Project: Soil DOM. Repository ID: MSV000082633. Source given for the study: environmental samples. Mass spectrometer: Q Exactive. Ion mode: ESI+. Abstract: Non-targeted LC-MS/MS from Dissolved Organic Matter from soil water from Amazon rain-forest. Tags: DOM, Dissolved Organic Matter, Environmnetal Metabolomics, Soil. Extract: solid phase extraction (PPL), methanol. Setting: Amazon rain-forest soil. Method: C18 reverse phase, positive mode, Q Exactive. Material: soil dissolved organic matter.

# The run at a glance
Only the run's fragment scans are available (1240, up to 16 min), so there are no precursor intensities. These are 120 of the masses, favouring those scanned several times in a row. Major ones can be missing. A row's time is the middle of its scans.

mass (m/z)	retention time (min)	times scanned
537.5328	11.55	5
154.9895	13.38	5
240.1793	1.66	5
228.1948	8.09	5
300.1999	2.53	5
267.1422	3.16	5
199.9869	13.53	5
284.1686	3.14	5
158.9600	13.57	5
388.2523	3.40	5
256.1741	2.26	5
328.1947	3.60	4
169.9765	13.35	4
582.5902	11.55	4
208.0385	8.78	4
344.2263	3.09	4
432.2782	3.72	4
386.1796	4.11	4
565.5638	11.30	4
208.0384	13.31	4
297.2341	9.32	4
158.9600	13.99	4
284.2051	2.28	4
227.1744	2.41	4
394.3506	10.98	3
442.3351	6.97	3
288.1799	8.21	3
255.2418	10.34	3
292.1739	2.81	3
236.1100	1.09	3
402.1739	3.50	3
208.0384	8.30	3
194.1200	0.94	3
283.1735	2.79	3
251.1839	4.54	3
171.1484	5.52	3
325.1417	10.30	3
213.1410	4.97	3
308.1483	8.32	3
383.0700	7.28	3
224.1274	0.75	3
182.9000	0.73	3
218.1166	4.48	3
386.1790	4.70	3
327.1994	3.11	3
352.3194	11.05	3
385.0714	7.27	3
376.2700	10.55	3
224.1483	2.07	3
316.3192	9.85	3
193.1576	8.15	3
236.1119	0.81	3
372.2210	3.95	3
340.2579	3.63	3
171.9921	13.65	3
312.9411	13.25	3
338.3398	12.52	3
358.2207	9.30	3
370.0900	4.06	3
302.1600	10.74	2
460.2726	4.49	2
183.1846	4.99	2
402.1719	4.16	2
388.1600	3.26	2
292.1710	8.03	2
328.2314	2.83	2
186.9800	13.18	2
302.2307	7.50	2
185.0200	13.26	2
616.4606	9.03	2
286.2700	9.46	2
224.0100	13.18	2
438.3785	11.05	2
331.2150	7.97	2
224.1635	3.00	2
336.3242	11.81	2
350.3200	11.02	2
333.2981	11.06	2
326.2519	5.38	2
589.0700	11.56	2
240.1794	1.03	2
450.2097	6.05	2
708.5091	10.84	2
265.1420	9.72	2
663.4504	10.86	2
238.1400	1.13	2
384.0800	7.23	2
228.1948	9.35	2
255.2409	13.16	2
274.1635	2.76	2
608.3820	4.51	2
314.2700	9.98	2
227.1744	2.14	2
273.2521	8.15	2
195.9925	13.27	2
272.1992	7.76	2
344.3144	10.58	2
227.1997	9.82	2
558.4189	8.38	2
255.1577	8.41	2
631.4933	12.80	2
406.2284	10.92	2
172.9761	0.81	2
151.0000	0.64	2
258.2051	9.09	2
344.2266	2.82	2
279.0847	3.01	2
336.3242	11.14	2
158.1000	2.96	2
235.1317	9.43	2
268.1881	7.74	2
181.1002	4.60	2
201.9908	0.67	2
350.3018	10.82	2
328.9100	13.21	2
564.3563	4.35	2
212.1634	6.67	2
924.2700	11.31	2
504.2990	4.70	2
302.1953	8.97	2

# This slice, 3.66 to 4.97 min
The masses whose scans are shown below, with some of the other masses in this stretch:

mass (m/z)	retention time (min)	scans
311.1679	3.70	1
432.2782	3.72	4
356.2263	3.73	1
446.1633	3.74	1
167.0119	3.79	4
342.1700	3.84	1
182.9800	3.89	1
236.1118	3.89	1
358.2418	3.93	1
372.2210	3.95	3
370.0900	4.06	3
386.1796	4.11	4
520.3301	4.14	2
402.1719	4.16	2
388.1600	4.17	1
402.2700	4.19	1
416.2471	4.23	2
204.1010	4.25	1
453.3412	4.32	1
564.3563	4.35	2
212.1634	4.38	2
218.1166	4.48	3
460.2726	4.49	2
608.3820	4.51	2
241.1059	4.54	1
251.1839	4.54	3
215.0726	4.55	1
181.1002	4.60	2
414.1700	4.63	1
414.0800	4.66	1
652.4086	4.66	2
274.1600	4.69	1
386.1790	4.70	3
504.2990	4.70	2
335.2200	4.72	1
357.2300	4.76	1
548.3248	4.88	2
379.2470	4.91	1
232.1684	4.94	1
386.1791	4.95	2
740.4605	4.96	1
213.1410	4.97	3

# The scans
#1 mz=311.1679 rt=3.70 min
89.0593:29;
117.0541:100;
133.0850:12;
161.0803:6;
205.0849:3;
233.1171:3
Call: [M+H]+ of C13H26O8; a weak lead is COC(=O)COCCOCCOCCOCCOCCO or something close to it.
Chance of each structure for C13H26O8 [M+H]+: COC(=O)COCCOCCOCCOCCOCCO, p=20%; not listed, p=80%
Annotated peaks: 161.0803: C7H13O4+; 133.0850: C6H13O3+; 117.0541: C5H9O3+; 89.0593: C4H9O2+

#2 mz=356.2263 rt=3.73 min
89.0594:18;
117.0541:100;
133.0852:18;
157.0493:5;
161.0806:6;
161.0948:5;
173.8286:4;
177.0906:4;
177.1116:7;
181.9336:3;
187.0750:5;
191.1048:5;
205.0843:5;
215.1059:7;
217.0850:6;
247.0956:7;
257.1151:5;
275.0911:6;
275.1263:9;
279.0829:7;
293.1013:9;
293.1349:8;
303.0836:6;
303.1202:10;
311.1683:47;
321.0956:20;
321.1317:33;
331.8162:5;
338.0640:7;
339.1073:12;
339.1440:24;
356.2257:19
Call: C15H34NO8+; most likely C15H30O8 as [M+NH4]+. No structure assigned.
Annotated peaks: 356.2257: C15H34NO8+ precursor; 311.1683: C13H27O8+ loss of C2H7N; 187.0750: C12H11O2+; 177.1116: C8H17O4+; 161.0948: C11H13O+; 161.0806: C7H13O4+; 157.0493: C7H9O4+; 133.0852: C6H13O3+; 117.0541: C5H9O3+; 89.0594: C4H9O2+

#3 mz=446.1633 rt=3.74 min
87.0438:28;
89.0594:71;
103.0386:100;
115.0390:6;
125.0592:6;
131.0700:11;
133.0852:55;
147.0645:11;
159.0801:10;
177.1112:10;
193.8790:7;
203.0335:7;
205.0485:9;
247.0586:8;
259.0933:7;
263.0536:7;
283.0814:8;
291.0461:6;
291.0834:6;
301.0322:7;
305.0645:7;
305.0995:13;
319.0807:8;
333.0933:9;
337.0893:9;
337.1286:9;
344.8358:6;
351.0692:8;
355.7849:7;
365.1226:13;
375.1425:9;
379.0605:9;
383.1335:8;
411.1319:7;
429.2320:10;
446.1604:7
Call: C19H28NO11+; most likely C19H24O11 as [M+NH4]+. No structure assigned. This scan alone may not settle the call.
Annotated peaks: 446.1604: C19H28NO11+ precursor; 383.1335: C18H23O9+ loss of CH5NO2; 365.1226: C18H21O8+; 351.0692: C16H15O9+; 337.0893: C16H17O8+; 319.0807: C16H15O7+; 305.0995: C16H17O6+; 205.0485: C11H9O4+; 203.0335: C11H7O4+; 177.1112: C8H17O4+; 159.0801: C11H11O+; 147.0645: C6H11O4+; 133.0852: C6H13O3+; 131.0700: C6H11O3+; 125.0592: C7H9O2+; 115.0390: C5H7O3+; 103.0386: C4H7O3+; 89.0594: C4H9O2+; 87.0438: C4H7O2+

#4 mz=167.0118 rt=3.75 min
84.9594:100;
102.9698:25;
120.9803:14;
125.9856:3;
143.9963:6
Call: Likely inorganic or metal-containing ion.

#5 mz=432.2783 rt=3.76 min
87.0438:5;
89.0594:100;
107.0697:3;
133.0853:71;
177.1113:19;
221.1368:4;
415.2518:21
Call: [M+NH4]+ of C18H38O10, probably Nonaethylene glycol, OCCOCCOCCOCCOCCOCCOCCOCCOCCO.
Chance of each structure for C18H38O10 [M+NH4]+: Nonaethylene glycol, OCCOCCOCCOCCOCCOCCOCCOCCOCCO, p=88%; not listed, p=12%
Annotated peaks: 415.2518: C18H39O10+ loss of NH3; 221.1368: C10H21O5+; 177.1113: C8H17O4+; 133.0853: C6H13O3+; 89.0594: C4H9O2+; 87.0438: C4H7O2+

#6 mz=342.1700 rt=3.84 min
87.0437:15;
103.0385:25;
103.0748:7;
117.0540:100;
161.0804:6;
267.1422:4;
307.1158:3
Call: Low-mass fragments fit 161.0804 C7H13O4+, 117.0540 C5H9O3+, 103.0748 C5H11O2+, 103.0385 C4H7O3+, 87.0437 C4H7O2+.

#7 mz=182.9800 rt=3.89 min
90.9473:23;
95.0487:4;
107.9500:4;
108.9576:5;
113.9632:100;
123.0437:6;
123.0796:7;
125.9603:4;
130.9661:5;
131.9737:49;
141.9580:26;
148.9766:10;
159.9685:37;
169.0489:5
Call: Likely inorganic or metal-containing ion.

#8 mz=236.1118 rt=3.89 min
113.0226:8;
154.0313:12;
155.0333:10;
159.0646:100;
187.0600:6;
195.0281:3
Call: [M+NH4]+ of C9H14O6, probably triacetin, CC(=O)OCC(COC(C)=O)OC(C)=O.
Chance of each structure for C9H14O6 [M+NH4]+: triacetin, CC(=O)OCC(COC(C)=O)OC(C)=O, p=87%; not listed, p=13%
Annotated peaks: 187.0600: C8H11O5+; 159.0646: C7H11O4+ loss of C2H7NO2; 155.0333: C7H7O4+; 113.0226: C5H5O3+

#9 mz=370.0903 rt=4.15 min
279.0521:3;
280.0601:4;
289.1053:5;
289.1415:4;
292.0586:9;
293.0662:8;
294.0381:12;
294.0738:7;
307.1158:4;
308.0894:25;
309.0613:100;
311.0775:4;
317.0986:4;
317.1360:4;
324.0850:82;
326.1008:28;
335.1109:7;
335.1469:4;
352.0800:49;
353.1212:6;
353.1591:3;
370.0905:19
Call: C19H16NO7+; most likely C19H15NO7 as [M+H]+. No structure assigned.
Annotated peaks: 370.0905: C19H16NO7+ precursor; 352.0800: C19H14NO6+ loss of H2O; 326.1008: C18H16NO5+ loss of CO2; 324.0850: C18H14NO5+ loss of CH2O2; 309.0613: C17H11NO5+•; 308.0894: C18H14NO4+ loss of CH2O3; 294.0738: C17H12NO4+ loss of C2H4O3; 292.0586: C17H10NO4+ loss of C2H6O3

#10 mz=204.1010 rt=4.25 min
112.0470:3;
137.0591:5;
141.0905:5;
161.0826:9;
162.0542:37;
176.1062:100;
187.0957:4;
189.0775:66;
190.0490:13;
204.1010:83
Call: Ion formula C12H14NO2+; adduct and structure open.
Annotated peaks: 204.1010: C12H14NO2+ precursor; 189.0775: C11H11NO2+•; 176.1062: C11H14NO+ loss of CO; 162.0542: C9H8NO2+ loss of C3H6; 137.0591: C8H9O2+ loss of C4H5N

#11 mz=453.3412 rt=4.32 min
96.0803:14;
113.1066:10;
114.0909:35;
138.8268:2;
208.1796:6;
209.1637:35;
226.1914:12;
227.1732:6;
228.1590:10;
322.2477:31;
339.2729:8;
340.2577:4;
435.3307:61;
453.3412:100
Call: Ion formula C24H45N4O4+; adduct and structure open.
Annotated peaks: 453.3412: C24H45N4O4+ precursor; 435.3307: C24H43N4O3+ loss of H2O; 340.2577: C18H34N3O3+; 339.2729: C18H35N4O2+; 322.2477: C18H32N3O2+; 228.1590: C12H22NO3+; 209.1637: C12H21N2O+; 208.1796: C12H22N3+; 114.0909: C6H12NO+; 113.1066: C6H13N2+; 96.0803: C6H10N+

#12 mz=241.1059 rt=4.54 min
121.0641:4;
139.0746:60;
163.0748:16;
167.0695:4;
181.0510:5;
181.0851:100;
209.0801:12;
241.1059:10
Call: Ion formula C12H17O5+; adduct and structure open.
Annotated peaks: 241.1059: C12H17O5+ precursor; 209.0801: C11H13O4+ loss of CH4O; 181.0851: C10H13O3+ loss of C2H4O2; 167.0695: C9H11O3+ loss of C3H6O2; 163.0748: C10H11O2+ loss of C2H6O3; 139.0746: C8H11O2+

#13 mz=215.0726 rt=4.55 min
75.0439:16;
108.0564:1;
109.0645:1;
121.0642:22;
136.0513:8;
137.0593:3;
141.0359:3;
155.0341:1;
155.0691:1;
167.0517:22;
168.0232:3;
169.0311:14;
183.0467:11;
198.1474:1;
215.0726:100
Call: C10H15O3S+; most likely C10H14O3S as [M+H]+. No structure assigned.
Chance of each structure for C10H14O3S [M+H]+: COC(OC)c1ccc(S(C)=O)cc1 (in silico), p=14%; not listed, p=86%
Annotated peaks: 215.0726: C10H15O3S+ precursor; 183.0467: C9H11O2S+ loss of CH4O; 169.0311: C8H9O2S+ loss of C2H6O; 168.0232: C8H8O2S+•; 167.0517: C9H11OS+ loss of CH4O2; 155.0691: C8H11O3+ loss of C2H4S; 141.0359: C7H9OS+ loss of C3H6O2; 137.0593: C8H9O2+ loss of C2H6OS; 136.0513: C8H8O2+•; 121.0642: C8H9O+ loss of C2H6O2S; 75.0439: C3H7O2+

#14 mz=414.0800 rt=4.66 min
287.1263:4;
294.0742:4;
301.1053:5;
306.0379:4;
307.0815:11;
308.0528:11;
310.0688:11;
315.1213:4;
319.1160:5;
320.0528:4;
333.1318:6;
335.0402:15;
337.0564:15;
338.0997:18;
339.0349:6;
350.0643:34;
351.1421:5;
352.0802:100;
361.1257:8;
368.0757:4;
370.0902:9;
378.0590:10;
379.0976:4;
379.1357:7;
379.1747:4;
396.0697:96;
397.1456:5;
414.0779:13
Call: The ion is best explained as C20H16NO9+.
Annotated peaks: 414.0779: C20H16NO9+ precursor; 396.0697: C20H14NO8+ loss of H2O; 378.0590: C20H12NO7+ loss of 2 H2O; 370.0902: C19H16NO7+ loss of CO2; 368.0757: C19H14NO7+ loss of CH2O2; 352.0802: C19H14NO6+ loss of CH2O3; 350.0643: C19H12NO6+ loss of CH2O2 + H2O; 337.0564: C18H11NO6+•; 310.0688: C17H12NO5+; 308.0528: C17H10NO5+; 307.0815: C18H13NO4+•; 294.0742: C17H12NO4+

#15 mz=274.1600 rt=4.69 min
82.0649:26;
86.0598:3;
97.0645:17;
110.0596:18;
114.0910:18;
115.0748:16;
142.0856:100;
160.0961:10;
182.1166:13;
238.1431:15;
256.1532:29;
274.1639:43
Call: Low-mass fragments fit 114.0910 C6H12NO+, 97.0645 C6H9O+, 82.0649 C5H8N+.

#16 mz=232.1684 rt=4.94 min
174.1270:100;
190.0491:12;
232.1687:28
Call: C15H22NO+; most likely C15H21NO as [M+H]+. No structure assigned.
Chance of each structure for C15H21NO [M+H]+: 1-(1-benzyl-5-methylpyrrolidin-2-yl)propan-2-one, CC(=O)CC1CCC(C)N1Cc1ccccc1, p=10%; not listed, p=90%
Annotated peaks: 232.1687: C15H22NO+ precursor; 174.1270: C12H16N+ loss of C3H6O

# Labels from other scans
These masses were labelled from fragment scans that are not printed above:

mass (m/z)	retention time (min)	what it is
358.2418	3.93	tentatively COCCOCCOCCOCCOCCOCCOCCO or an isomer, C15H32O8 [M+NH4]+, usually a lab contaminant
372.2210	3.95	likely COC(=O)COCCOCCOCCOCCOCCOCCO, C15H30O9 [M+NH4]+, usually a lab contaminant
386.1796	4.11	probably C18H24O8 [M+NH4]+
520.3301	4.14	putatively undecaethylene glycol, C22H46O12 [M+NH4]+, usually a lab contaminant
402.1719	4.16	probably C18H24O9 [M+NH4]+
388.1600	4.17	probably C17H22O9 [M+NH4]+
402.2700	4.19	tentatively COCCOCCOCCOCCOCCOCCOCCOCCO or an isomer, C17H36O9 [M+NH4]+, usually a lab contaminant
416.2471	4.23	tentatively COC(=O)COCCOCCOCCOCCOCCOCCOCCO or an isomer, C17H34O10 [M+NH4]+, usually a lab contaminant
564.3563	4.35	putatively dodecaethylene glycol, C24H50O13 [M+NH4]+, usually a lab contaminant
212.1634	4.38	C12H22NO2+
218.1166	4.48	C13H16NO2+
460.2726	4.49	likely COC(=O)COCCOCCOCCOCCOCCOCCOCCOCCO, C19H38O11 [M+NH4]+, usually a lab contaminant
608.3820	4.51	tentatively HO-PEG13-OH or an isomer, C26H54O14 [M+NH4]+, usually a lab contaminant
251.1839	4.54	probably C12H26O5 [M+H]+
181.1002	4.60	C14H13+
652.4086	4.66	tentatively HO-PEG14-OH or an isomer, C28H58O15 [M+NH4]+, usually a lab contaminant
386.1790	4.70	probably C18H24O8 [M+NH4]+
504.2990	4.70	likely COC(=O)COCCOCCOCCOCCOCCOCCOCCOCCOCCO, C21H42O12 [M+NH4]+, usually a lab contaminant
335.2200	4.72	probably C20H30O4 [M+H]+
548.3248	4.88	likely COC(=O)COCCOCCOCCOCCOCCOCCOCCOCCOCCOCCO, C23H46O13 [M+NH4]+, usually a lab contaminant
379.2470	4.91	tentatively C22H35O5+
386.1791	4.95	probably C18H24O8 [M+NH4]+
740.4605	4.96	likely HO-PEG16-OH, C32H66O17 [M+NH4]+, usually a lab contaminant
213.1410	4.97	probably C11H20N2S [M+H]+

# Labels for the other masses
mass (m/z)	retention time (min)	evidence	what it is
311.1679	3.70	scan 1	tentatively COC(=O)COCCOCCOCCOCCOCCO or an isomer, C13H26O8 [M+H]+, usually a lab contaminant
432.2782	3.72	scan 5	likely Nonaethylene glycol, C18H38O10 [M+NH4]+, usually a lab contaminant
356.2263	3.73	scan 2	probably C15H30O8 [M+NH4]+
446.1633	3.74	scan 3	probably C19H24O11 [M+NH4]+
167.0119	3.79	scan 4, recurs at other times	probably an inorganic or metal-containing ion (perhaps background, or a peak's tail)
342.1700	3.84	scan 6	unassigned
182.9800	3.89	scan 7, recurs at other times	probably an inorganic or metal-containing ion (perhaps background, or a peak's tail)
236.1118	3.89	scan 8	likely triacetin, C9H14O6 [M+NH4]+
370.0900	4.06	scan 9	probably C19H15NO7 [M+H]+
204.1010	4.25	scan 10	C12H14NO2+
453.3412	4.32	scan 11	C24H45N4O4+
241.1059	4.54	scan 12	C12H17O5+
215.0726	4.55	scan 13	probably C10H14O3S [M+H]+
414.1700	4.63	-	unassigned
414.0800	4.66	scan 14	C20H16NO9+
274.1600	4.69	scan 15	unassigned
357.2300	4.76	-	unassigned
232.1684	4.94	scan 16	probably C15H21NO [M+H]+